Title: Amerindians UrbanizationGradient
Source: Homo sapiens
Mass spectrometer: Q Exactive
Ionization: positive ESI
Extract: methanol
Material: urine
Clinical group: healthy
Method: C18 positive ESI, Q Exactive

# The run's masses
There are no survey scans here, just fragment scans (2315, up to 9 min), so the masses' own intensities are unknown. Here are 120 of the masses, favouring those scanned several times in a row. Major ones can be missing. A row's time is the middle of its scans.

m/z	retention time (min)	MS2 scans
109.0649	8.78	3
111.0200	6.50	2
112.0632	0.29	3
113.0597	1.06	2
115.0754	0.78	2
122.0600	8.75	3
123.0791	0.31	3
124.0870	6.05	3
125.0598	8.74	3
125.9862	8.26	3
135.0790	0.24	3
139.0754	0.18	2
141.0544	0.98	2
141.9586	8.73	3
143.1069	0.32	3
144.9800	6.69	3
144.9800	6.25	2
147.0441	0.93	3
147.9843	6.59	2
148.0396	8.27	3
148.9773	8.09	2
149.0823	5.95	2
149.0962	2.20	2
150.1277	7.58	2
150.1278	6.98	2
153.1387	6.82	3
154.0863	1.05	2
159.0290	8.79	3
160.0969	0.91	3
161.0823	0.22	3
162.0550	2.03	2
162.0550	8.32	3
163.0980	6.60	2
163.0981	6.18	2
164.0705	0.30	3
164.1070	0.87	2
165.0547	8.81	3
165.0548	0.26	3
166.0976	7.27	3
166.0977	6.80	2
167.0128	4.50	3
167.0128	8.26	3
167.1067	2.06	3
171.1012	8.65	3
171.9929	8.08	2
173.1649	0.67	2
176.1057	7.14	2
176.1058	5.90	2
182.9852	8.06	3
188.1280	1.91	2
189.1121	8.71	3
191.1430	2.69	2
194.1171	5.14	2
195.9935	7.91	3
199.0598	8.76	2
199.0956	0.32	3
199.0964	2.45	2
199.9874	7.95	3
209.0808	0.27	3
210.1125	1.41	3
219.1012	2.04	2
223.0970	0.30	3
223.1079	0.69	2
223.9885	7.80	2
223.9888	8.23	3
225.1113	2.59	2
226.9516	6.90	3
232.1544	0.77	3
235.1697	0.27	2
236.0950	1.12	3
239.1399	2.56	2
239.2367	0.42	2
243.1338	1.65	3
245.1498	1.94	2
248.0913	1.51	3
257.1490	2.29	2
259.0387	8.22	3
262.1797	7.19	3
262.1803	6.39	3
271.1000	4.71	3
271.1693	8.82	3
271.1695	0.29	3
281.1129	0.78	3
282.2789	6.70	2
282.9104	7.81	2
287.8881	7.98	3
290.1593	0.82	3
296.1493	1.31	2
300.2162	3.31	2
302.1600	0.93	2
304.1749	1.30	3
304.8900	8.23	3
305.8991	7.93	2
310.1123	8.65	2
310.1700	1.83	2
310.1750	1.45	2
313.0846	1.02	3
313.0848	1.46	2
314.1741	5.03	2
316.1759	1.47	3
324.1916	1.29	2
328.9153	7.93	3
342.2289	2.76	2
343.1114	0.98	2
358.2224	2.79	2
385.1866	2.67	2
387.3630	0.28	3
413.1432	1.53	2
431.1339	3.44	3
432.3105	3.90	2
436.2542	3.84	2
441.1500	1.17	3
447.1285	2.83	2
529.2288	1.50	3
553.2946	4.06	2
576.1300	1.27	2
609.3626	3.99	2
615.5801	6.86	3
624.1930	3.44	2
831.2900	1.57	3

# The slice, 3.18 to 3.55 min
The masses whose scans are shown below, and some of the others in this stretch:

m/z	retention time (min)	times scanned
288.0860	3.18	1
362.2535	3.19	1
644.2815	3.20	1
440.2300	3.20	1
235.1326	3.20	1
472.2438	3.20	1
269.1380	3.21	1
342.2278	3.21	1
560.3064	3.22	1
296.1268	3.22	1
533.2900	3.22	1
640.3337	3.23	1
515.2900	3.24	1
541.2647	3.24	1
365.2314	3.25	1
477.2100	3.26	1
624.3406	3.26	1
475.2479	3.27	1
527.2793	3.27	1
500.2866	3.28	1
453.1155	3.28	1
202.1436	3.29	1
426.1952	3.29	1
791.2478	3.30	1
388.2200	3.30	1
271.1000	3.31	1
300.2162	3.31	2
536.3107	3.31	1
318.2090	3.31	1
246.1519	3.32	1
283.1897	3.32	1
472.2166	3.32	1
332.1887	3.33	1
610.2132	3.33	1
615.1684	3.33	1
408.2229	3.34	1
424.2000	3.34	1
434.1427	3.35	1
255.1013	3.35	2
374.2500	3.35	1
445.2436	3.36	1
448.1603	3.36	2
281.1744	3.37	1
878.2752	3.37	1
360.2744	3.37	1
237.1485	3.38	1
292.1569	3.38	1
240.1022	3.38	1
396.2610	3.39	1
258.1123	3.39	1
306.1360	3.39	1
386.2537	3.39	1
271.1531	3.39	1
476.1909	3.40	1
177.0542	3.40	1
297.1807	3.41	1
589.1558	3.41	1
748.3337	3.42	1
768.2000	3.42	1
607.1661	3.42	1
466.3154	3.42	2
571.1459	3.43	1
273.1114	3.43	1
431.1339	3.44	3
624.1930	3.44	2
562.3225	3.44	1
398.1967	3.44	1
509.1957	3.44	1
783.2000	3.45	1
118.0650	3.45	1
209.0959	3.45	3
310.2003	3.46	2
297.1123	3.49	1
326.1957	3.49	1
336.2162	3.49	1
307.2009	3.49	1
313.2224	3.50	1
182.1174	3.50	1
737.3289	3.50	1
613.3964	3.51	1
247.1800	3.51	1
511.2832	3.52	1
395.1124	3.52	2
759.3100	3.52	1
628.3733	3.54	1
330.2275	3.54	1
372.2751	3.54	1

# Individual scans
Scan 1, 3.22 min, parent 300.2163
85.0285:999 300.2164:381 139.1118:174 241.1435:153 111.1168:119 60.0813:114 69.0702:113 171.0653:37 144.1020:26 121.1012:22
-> [M+H]+ of CAR 9:1, C16H29NO4 (rule-based lipid annotation). Double-bond position and branching are not determined.
Fragment ions:
60.0813: C3H10N+
69.0702: C5H9+
85.0285: C4H5O2+
111.1168: C8H15+ loss of C8H15NO4
139.1118: C9H15O+ loss of C7H15NO3
241.1435: C13H21O4+ loss of C3H9N
300.2164: precursor

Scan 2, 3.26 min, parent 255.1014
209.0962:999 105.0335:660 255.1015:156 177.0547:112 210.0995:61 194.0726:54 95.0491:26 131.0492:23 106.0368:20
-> Ketoprofen, C16H14O3, [M+H]+, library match (level 2). SMILES CC(C(=O)O)c1cccc(C(=O)c2ccccc2)c1 No standard was run, so an isomer is possible.
Fragment ions:
105.0335: C7H5O+ benzoyl
131.0492: C9H7O+ loss of C7H8O2
177.0547: C10H9O3+ loss of C6H6
209.0962: C15H13O+ loss of CH2O2
255.1015: precursor

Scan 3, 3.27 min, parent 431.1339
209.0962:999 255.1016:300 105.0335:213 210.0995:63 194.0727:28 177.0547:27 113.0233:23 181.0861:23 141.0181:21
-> Tentatively Ketoprofen glucuronide, CC(C(=O)OC1OC(C(=O)O)C(O)C(O)C1O)c1cccc(C(=O)c2ccccc2)c1 or a related isomer (C22H22O9, [M+H]+). Estimated probability 0.52.
Fragment ions:
105.0335: C7H5O+
209.0962: C15H13O+
255.1016: C16H15O3+ loss of C6H8O6
Chance of each structure for C22H22O9 [M+H]+:
Ketoprofen glucuronide, CC(C(=O)OC1OC(C(=O)O)C(O)C(O)C1O)c1cccc(C(=O)c2ccccc2)c1 0.40
CC(C(=O)OC1C(O)OC(C(=O)O)C(O)C1O)c1cccc(C(=O)c2ccccc2)c1 0.07
CC(C(=O)OC1C(C(=O)O)OC(O)C(O)C1O)c1cccc(C(=O)c2ccccc2)c1 0.03
CC(C(=O)OC1C(O)C(O)OC(C(=O)O)C1O)c1cccc(C(=O)c2ccccc2)c1 0.03
something else 0.47

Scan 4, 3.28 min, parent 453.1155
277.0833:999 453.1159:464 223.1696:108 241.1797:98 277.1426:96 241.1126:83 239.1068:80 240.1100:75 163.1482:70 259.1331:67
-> Ion formula probably C22H22NaO9+. Estimated probability 0.78.
Fragment ions:
239.1068: C16H15O2+
259.1331: C16H19O3+ loss of C6H3NaO6
277.0833: C16H14NaO3+ loss of C6H8O6
453.1159: precursor

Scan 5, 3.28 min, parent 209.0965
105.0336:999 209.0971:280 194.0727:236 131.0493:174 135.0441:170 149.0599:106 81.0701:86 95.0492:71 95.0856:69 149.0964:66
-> Composition C15H13O+; not identified further. May be an in-source fragment. Estimated probability 0.99.
Fragment ions:
95.0492: C6H7O+ loss of C9H6
105.0336: C7H5O+ loss of C8H8
131.0493: C9H7O+ loss of C6H6
194.0727: C14H10O+•
209.0971: precursor

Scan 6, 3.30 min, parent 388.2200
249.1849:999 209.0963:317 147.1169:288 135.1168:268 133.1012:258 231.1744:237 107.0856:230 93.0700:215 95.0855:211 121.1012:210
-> Low-mass fragments fit 147.1169 C11H15+, 135.1168 C10H15+, 133.1012 C10H13+, 121.1012 C9H13+, 107.0856 C8H11+, 95.0855 C7H11+, 93.0700 C7H9+. Formula: undetermined. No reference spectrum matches.

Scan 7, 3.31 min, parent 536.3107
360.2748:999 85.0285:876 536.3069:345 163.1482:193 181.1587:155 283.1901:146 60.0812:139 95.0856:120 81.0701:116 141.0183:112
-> Low-mass fragments fit 163.1482 C12H19+, 95.0856 C7H11+, 85.0285 C4H5O2+, 81.0701 C6H9+, 60.0812 C3H10N+. Formula: undetermined. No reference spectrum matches.

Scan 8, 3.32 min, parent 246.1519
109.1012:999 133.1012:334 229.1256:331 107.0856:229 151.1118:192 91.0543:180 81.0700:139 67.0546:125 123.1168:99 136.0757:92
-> Composition C12H24NO2S+; not identified further. Estimated probability 0.97.
Fragment ions:
67.0546: C5H7+ loss of C7H17NO2S
81.0700: C6H9+ loss of C6H15NO2S
91.0543: C7H7+
107.0856: C8H11+
109.1012: C8H13+ loss of C4H11NO2S
123.1168: C9H15+ loss of C3H9NO2S
133.1012: C10H13+
151.1118: C10H15O+
229.1256: C12H21O2S+ loss of NH3

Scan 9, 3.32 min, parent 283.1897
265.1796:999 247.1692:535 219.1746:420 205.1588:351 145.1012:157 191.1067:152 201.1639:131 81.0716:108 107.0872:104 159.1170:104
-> Likely formula C16H26O4 ([M+H]+, ion C16H27O4+). Estimated probability 0.97.
Fragment ions:
145.1012: C11H13+
201.1639: C15H21+
205.1588: C14H21O+ loss of C2H6O3
219.1746: C15H23O+ loss of CH2O2 + H2O
247.1692: C16H23O2+ loss of 2 H2O
265.1796: C16H25O3+ loss of H2O

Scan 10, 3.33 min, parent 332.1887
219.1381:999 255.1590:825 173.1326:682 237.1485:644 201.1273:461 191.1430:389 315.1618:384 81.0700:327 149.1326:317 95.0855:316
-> Composition C16H30NO4S+; not identified further. Estimated probability 0.90.
Fragment ions:
81.0700: C6H9+
95.0855: C7H11+
149.1326: C11H17+ loss of C5H13NO4S
173.1326: C13H17+
191.1430: C13H19O+
201.1273: C14H17O+
219.1381: C14H19O2+
237.1485: C14H21O3+
255.1590: C14H23O4+ loss of C2H7NS
315.1618: C16H27O4S+ loss of NH3

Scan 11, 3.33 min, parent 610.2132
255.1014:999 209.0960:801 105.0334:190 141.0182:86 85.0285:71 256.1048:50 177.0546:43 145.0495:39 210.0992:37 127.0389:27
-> Likely formula C28H32O14 ([M+NH4]+, ion C28H36NO14+). Another ion of the same compound would help confirm this. Estimated probability 0.91.
Fragment ions:
85.0285: C4H5O2+
105.0334: C7H5O+
141.0182: C6H5O4+
177.0546: C10H9O3+
209.0960: C15H13O+
255.1014: C16H15O3+

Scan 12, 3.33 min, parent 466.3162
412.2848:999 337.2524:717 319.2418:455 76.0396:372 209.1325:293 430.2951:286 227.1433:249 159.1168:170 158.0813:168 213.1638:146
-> [M+H]+, C26H43NO6, CC(CCC(=O)NCC(=O)O)C1CCC2C3C(O)CC4CC(O)CCC4(C)C3CC(O)C12C, glycocholic acid [level 2] A positional isomer or stereoisomer could give the same spectrum.
Fragment ions:
76.0396: C2H6NO2+
158.0813: C7H12NO3+
159.1168: C12H15+
209.1325: C16H17+
213.1638: C16H21+
227.1433: C16H19O+
319.2418: C24H31+
337.2524: C24H33O+
412.2848: C26H38NO3+ loss of 3 H2O
430.2951: C26H40NO4+ loss of 2 H2O

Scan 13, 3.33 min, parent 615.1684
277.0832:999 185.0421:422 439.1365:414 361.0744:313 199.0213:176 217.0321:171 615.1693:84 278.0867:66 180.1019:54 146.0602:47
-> Appears at about the same time as scan 11, and together they fit one molecule, C28H32O14, as [M+NH4]+ there and [M+Na]+ here. That would make the ion C28H32NaO14+.
Fragment ions:
185.0421: C6H10NaO5+
199.0213: C6H8NaO6+
217.0321: C6H10NaO7+
277.0832: C16H14NaO3+
361.0744: C12H18NaO11+
439.1365: C22H24NaO8+ loss of C6H8O6
615.1693: precursor
Chance of each structure for C28H32O14 [M+Na]+:
CC(C(=O)OC1OC(CO)C(O)C(OC2OC(C(=O)O)C(O)C(O)C2O)C1O)c1cccc(C(=O)c2ccccc2)c1 (in silico) 0.20
something else 0.80

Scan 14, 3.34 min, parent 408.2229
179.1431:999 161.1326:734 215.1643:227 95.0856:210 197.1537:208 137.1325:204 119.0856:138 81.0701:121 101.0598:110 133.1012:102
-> Likely formula C18H30O9 ([M+NH4]+, ion C18H34NO9+). Estimated probability 0.97.
Fragment ions:
81.0701: C6H9+
95.0856: C7H11+
101.0598: C5H9O2+
119.0856: C9H11+
133.1012: C10H13+
137.1325: C10H17+
161.1326: C12H17+
179.1431: C12H19O+
197.1537: C12H21O2+
215.1643: C12H23O3+ loss of C6H11NO6

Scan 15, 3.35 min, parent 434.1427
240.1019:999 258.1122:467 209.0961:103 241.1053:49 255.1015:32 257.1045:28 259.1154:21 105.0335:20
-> Tentatively Cc1c(CO)cccc1Nc1ccccc1C(=O)OC1OC(C(=O)O)C(O)C(O)C1O or a related isomer (C21H23NO9, [M+H]+). Estimated probability 0.51.
Fragment ions:
209.0961: C15H13O+
240.1019: C15H14NO2+ loss of C6H10O7
258.1122: C15H16NO3+ loss of C6H8O6

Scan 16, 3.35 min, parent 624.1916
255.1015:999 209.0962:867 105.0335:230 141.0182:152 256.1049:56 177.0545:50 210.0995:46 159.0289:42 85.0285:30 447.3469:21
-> Likely formula C28H30O15 ([M+NH4]+, ion C28H34NO15+). Estimated probability 0.97.
Fragment ions:
105.0335: C7H5O+
141.0182: C6H5O4+
159.0289: C6H7O5+
177.0545: C10H9O3+
209.0962: C15H13O+
255.1015: C16H15O3+

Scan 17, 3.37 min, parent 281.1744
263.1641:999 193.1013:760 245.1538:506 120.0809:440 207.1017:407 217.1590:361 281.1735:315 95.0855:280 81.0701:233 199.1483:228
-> Precursor ion composition C16H25O4+; no structure assigned.
Fragment ions:
81.0701: C6H9+
95.0855: C7H11+ loss of C9H14O4
193.1013: C15H13+
199.1483: C15H19+
207.1017: C12H15O3+ loss of C4H10O
217.1590: C15H21O+ loss of CH2O2 + H2O
245.1538: C16H21O2+ loss of 2 H2O
263.1641: C16H23O3+ loss of H2O
281.1735: precursor

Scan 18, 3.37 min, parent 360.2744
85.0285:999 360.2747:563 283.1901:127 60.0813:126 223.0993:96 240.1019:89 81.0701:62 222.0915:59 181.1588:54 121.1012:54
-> CAR 12:0;O, C19H37NO5, [M+H]+; acylcarnitine by its class-specific fragments. Only the carbons, unsaturation and extra oxygens of the chain are known.
Fragment ions:
60.0813: C3H10N+
81.0701: C6H9+
85.0285: C4H5O2+
121.1012: C9H13+
181.1588: C12H21O+ loss of C7H17NO4
283.1901: C16H27O4+
360.2747: precursor

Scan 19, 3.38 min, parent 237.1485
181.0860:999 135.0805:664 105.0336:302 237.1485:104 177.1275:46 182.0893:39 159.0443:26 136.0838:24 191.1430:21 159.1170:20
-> Composition C14H21O3+; not identified further. Estimated probability 1.00.
Fragment ions:
105.0336: C7H5O+ loss of C7H16O2
135.0805: C9H11O+ loss of C5H10O2
177.1275: C12H17O+ loss of C2H4O2
181.0860: C10H13O3+ loss of C4H8
237.1485: precursor

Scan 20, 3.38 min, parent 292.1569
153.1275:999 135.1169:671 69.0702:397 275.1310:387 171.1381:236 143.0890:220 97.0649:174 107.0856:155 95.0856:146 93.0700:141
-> Likely formula C13H25NO4S ([M+H]+, ion C13H26NO4S+). Estimated probability 0.99.
Fragment ions:
69.0702: C5H9+
93.0700: C7H9+
95.0856: C7H11+ loss of C6H15NO4S
97.0649: C6H9O+ loss of C7H17NO3S
107.0856: C8H11+
135.1169: C10H15+
143.0890: C8H15S+ loss of C5H11NO4
153.1275: C10H17O+ loss of C3H9NO3S
171.1381: C10H19O2+ loss of C3H7NO2S
275.1310: C13H23O4S+ loss of NH3
Chance of each structure for C13H25NO4S [M+H]+:
CCCCCCCC(CC(=O)O)SCC(N)C(=O)O (in silico) 0.17
something else 0.83

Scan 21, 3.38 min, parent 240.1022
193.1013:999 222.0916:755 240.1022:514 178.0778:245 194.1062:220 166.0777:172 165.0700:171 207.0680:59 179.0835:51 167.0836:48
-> Composition C15H14NO2+; not identified further. Estimated probability 0.99.
Fragment ions:
165.0700: C13H9+ loss of C2H5NO2
166.0777: C13H10+•
178.0778: C14H10+•
222.0916: C15H12NO+ loss of H2O
240.1022: precursor

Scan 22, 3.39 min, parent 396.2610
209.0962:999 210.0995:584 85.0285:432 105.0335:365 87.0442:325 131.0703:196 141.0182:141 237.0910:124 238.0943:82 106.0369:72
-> Low-mass fragments fit 131.0703 C6H11O3+, 87.0442 C4H7O2+, 85.0285 C4H5O2+. Formula: undetermined. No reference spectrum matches.

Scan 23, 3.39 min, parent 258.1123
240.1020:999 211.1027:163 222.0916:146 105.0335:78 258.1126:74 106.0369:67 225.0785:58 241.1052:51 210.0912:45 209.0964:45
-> Composition C15H16NO3+; not identified further. Estimated probability 1.00.
Fragment ions:
105.0335: C7H5O+ loss of C8H11NO2
210.0912: C14H12NO+ loss of CH4O2
222.0916: C15H12NO+ loss of 2 H2O
240.1020: C15H14NO2+ loss of H2O
258.1126: precursor

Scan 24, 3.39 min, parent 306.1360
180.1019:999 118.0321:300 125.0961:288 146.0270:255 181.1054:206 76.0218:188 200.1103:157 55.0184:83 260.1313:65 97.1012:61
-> Likely formula C13H23NO5S ([M+H]+, ion C13H24NO5S+). This scan alone may not settle the call. Estimated probability 0.82.
Fragment ions:
55.0184: C3H3O+
76.0218: C2H6NS+
97.1012: C7H13+
118.0321: C4H8NOS+ loss of C9H16O4
125.0961: C8H13O+ loss of C5H11NO4S
146.0270: C5H8NO2S+ loss of C8H16O3
180.1019: C10H14NO2+
200.1103: C10H18NOS+ loss of C3H6O4
260.1313: C12H22NO3S+ loss of CH2O2

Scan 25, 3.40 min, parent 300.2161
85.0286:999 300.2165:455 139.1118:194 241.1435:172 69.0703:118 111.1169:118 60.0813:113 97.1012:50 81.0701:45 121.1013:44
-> Level 3: CAR 9:1 | C16H29NO4 | [M+H]+.
Fragment ions:
60.0813: C3H10N+
69.0703: C5H9+
81.0701: C6H9+
85.0286: C4H5O2+
97.1012: C7H13+
111.1169: C8H15+ loss of C8H15NO4
121.1013: C9H13+ loss of C7H17NO4
139.1118: C9H15O+ loss of C7H15NO3
241.1435: C13H21O4+ loss of C3H9N
300.2165: precursor

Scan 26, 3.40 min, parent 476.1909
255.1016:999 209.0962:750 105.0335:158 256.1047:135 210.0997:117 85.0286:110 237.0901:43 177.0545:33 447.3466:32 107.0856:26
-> Ion formula probably C24H30NO9+. Estimated probability 0.59.
Fragment ions:
85.0286: C4H5O2+
105.0335: C7H5O+
209.0962: C15H13O+
237.0901: C16H13O2+
255.1016: C16H15O3+

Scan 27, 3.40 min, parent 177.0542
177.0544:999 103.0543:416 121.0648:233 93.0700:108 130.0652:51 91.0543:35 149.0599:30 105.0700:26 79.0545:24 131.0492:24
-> Composition C10H9O3+; not identified further. May be an in-source fragment. Estimated probability 1.00.
Fragment ions:
79.0545: C6H7+ loss of C4H2O3
91.0543: C7H7+ loss of C3H2O3
93.0700: C7H9+ loss of C3O3
103.0543: C8H7+ loss of C2H2O3
105.0700: C8H9+ loss of C2O3
121.0648: C8H9O+ loss of C2O2
131.0492: C9H7O+ loss of CH2O2
149.0599: C9H9O2+ loss of CO
177.0544: precursor

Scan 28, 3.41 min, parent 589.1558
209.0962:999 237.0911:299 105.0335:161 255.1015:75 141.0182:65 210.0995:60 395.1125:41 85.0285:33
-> Ion formula probably C28H29O14+. Estimated probability 0.65.
Fragment ions:
105.0335: C7H5O+
141.0182: C6H5O4+
209.0962: C15H13O+
237.0911: C16H13O2+
255.1015: C16H15O3+
395.1125: C22H19O7+ loss of C6H10O7

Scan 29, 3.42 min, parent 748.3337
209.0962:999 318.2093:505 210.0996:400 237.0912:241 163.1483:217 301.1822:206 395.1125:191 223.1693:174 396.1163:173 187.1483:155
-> Low-mass fragments fit 163.1483 C12H19+. Formula: undetermined. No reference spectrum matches.

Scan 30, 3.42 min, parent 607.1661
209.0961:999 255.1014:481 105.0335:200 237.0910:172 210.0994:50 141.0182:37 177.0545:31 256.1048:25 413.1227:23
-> Elutes with scan 16, and the two masses fit one molecule, C28H30O15, as [M+NH4]+ there and [M+H]+ here. The ion is then C28H31O15+.
Fragment ions:
105.0335: C7H5O+
209.0961: C15H13O+
237.0910: C16H13O2+
255.1014: C16H15O3+

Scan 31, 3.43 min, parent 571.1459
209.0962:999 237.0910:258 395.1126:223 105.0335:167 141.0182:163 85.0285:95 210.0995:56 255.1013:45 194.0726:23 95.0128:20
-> Precursor loses C6H8O6 to 395.1126. Low-mass fragments fit 85.0285 C4H5O2+. Formula: undetermined. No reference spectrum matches.

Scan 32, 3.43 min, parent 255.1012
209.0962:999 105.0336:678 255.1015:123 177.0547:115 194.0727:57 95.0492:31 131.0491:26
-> [M+H]+ of Ketoprofen (C16H14O3); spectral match. CC(C(=O)O)c1cccc(C(=O)c2ccccc2)c1.
Fragment ions:
105.0336: C7H5O+ benzoyl
131.0491: C9H7O+ loss of C7H8O2
177.0547: C10H9O3+ loss of C6H6
209.0962: C15H13O+ loss of CH2O2
255.1015: precursor

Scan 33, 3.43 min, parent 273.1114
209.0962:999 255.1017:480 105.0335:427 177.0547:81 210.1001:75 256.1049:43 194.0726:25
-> Likely formula C16H16O4 ([M+H]+, ion C16H17O4+). Estimated probability 0.96.
Fragment ions:
105.0335: C7H5O+ loss of C9H12O3
177.0547: C10H9O3+ loss of C6H8O
209.0962: C15H13O+ loss of CH2O2 + H2O
255.1017: C16H15O3+ loss of H2O

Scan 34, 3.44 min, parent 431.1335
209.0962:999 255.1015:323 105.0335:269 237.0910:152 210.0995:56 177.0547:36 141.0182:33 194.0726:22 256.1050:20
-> Tentatively Ketoprofen glucuronide, CC(C(=O)OC1OC(C(=O)O)C(O)C(O)C1O)c1cccc(C(=O)c2ccccc2)c1 or a related isomer (C22H22O9, [M+H]+). Estimated probability 0.52.
Fragment ions:
105.0335: C7H5O+
209.0962: C15H13O+
237.0910: C16H13O2+ loss of C6H10O7
255.1015: C16H15O3+ loss of C6H8O6
Chance of each structure for C22H22O9 [M+H]+:
Ketoprofen glucuronide, CC(C(=O)OC1OC(C(=O)O)C(O)C(O)C1O)c1cccc(C(=O)c2ccccc2)c1 0.40
CC(C(=O)OC1C(O)OC(C(=O)O)C(O)C1O)c1cccc(C(=O)c2ccccc2)c1 0.07
CC(C(=O)OC1C(C(=O)O)OC(O)C(O)C1O)c1cccc(C(=O)c2ccccc2)c1 0.03
CC(C(=O)OC1C(O)C(O)OC(C(=O)O)C1O)c1cccc(C(=O)c2ccccc2)c1 0.03
something else 0.47

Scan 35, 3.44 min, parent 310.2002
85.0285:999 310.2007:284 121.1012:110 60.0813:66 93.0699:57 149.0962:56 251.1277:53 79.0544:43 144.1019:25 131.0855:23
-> acylcarnitine; CAR 10:3; C17H27NO4; [M+H]+. The chain is known only by its carbons and double bonds.
Fragment ions:
60.0813: C3H10N+
79.0544: C6H7+
85.0285: C4H5O2+
93.0699: C7H9+
121.1012: C9H13+ loss of C8H15NO4
149.0962: C10H13O+ loss of C7H15NO3
251.1277: C14H19O4+ loss of C3H9N
310.2007: precursor

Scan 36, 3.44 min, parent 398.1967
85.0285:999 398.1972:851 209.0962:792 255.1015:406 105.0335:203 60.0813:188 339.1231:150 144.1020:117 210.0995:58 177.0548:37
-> Ion formula probably C23H28NO5+. Estimated probability 0.67.
Fragment ions:
60.0813: C3H10N+
85.0285: C4H5O2+
105.0335: C7H5O+
144.1020: C7H14NO2+
209.0962: C15H13O+ loss of C8H15NO4
255.1015: C16H15O3+ loss of C7H13NO2
339.1231: C20H19O5+ loss of C3H9N
398.1972: precursor

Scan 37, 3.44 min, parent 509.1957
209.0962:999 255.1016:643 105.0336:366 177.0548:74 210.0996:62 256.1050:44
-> [2M+H]+ of C16H14O3, probably Ketoprofen, CC(C(=O)O)c1cccc(C(=O)c2ccccc2)c1. Another ion of the same compound would help confirm this. Estimated probability 0.77.
Fragment ions:
105.0336: C7H5O+ benzoyl
177.0548: C10H9O3+
209.0962: C15H13O+
255.1016: C16H15O3+

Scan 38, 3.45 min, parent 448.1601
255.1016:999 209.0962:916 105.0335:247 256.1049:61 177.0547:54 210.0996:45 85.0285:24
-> [M+NH4]+ of C22H22O9; probably Ketoprofen glucuronide, CC(C(=O)OC1OC(C(=O)O)C(O)C(O)C1O)c1cccc(C(=O)c2ccccc2)c1 or a near isomer. Estimated probability 0.75. Class: Benzene and substituted derivatives.
Fragment ions:
105.0335: C7H5O+
177.0547: C10H9O3+
209.0962: C15H13O+
255.1016: C16H15O3+ loss of C6H11NO6

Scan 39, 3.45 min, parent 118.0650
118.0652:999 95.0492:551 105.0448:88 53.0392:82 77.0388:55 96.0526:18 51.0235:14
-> Ion formula probably C8H8N+.

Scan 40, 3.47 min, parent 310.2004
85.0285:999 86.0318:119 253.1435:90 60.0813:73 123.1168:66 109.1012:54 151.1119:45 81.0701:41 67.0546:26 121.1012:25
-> Composition C17H28NO4+; not identified further. Estimated probability 0.97.
Fragment ions:
60.0813: C3H10N+
81.0701: C6H9+
85.0285: C4H5O2+
109.1012: C8H13+
123.1168: C9H15+ loss of C8H13NO4
151.1119: C10H15O+ loss of C7H13NO3
253.1435: C14H21O4+ loss of C3H7N

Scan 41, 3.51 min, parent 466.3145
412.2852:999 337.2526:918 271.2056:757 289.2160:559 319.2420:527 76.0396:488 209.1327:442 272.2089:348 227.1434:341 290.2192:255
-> Tentative: glycocholic acid (C26H43NO6, [M+H]+), CC(CCC(=O)NCC(=O)O)C1CCC2C3C(O)CC4CC(O)CCC4(C)C3CC(O)C12C, or a close isomer.
Fragment ions:
76.0396: C2H6NO2+
209.1327: C16H17+
227.1434: C16H19O+
319.2420: C24H31+
337.2526: C24H33O+
412.2852: C26H38NO3+ loss of 3 H2O

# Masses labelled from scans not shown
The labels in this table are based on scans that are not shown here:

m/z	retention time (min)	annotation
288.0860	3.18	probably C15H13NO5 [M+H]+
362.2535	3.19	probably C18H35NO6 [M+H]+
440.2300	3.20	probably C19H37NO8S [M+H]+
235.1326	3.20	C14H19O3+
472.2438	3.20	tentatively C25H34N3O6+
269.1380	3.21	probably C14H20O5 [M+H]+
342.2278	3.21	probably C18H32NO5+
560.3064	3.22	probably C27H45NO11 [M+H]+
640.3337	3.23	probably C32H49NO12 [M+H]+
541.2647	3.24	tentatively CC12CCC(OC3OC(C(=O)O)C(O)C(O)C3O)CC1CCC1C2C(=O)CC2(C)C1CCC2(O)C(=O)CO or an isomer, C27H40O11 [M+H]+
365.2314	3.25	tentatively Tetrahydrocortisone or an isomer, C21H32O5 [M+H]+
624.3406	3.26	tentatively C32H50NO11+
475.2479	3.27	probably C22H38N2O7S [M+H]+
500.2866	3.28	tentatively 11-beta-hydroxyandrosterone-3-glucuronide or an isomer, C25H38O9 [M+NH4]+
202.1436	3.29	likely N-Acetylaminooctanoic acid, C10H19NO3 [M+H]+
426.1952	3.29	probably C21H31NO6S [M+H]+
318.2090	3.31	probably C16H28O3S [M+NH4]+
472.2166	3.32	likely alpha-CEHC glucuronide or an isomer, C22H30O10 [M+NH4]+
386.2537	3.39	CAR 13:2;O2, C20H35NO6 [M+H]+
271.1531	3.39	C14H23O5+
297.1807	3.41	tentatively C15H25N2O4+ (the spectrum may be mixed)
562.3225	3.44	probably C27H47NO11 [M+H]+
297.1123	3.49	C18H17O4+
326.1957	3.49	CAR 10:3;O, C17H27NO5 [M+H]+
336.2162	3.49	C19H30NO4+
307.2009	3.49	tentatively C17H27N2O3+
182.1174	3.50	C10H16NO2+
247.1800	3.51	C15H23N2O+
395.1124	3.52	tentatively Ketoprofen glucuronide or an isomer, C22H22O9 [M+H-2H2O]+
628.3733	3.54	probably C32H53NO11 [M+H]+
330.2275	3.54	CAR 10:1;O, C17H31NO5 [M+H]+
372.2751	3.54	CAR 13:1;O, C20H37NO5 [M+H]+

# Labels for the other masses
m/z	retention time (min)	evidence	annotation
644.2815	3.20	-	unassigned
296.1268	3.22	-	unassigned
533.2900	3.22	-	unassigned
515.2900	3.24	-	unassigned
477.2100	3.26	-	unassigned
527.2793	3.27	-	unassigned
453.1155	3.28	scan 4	tentatively C22H22NaO9+
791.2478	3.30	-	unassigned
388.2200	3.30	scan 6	unassigned
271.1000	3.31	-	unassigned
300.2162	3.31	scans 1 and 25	CAR 9:1, C16H29NO4 [M+H]+
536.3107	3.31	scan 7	unassigned
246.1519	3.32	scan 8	C12H24NO2S+
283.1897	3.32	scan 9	probably C16H26O4 [M+H]+
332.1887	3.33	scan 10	C16H30NO4S+
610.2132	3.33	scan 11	probably C28H32O14 [M+NH4]+
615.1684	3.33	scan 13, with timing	probably [M+Na]+ of the molecule that gives 610.2132 (C28H32O14)
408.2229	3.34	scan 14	probably C18H30O9 [M+NH4]+
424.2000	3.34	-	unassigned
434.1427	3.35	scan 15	tentatively Cc1c(CO)cccc1Nc1ccccc1C(=O)OC1OC(C(=O)O)C(O)C(O)C1O or an isomer, C21H23NO9 [M+H]+
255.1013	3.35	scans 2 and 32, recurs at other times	putatively Ketoprofen, C16H14O3 [M+H]+ (perhaps background, or a peak's tail)
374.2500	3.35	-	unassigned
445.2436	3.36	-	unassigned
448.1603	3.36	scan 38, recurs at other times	likely Ketoprofen glucuronide or an isomer, C22H22O9 [M+NH4]+ (perhaps background, or a peak's tail)
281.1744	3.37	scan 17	C16H25O4+
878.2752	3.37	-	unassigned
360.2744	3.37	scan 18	CAR 12:0;O, C19H37NO5 [M+H]+
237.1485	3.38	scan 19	C14H21O3+
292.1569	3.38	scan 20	probably C13H25NO4S [M+H]+
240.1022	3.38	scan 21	C15H14NO2+
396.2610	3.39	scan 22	unassigned
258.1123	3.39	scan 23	C15H16NO3+
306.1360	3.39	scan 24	probably C13H23NO5S [M+H]+
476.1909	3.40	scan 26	tentatively C24H30NO9+
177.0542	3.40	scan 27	C10H9O3+
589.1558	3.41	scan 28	tentatively C28H29O14+
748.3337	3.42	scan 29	unassigned
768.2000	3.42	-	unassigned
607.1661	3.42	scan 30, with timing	probably [M+H]+ of the molecule that gives 624.1930 (C28H30O15)
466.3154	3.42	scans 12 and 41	putatively glycocholic acid, C26H43NO6 [M+H]+
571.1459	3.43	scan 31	unassigned
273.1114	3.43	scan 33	probably C16H16O4 [M+H]+
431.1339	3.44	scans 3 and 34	tentatively Ketoprofen glucuronide or an isomer, C22H22O9 [M+H]+
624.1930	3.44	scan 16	probably C28H30O15 [M+NH4]+
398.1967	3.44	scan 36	tentatively C23H28NO5+
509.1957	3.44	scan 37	likely Ketoprofen, C16H14O3 [2M+H]+
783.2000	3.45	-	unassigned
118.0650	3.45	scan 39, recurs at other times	tentatively C8H8N+ (perhaps background, or a peak's tail)
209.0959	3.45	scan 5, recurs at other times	C15H13O+ (perhaps background, or a peak's tail)
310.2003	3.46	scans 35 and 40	CAR 10:3, C17H27NO4 [M+H]+
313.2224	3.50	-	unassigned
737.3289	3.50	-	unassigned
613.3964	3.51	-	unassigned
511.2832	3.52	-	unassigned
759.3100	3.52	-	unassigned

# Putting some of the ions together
- At 3.33 min, 2 masses probably come from one molecule, C28H32O14: 610.2132 [M+NH4]+ and 615.1684 [M+Na]+.
- At 3.44 min, 2 masses probably come from one molecule, C28H30O15: 624.1930 [M+NH4]+ and 607.1661 [M+H]+.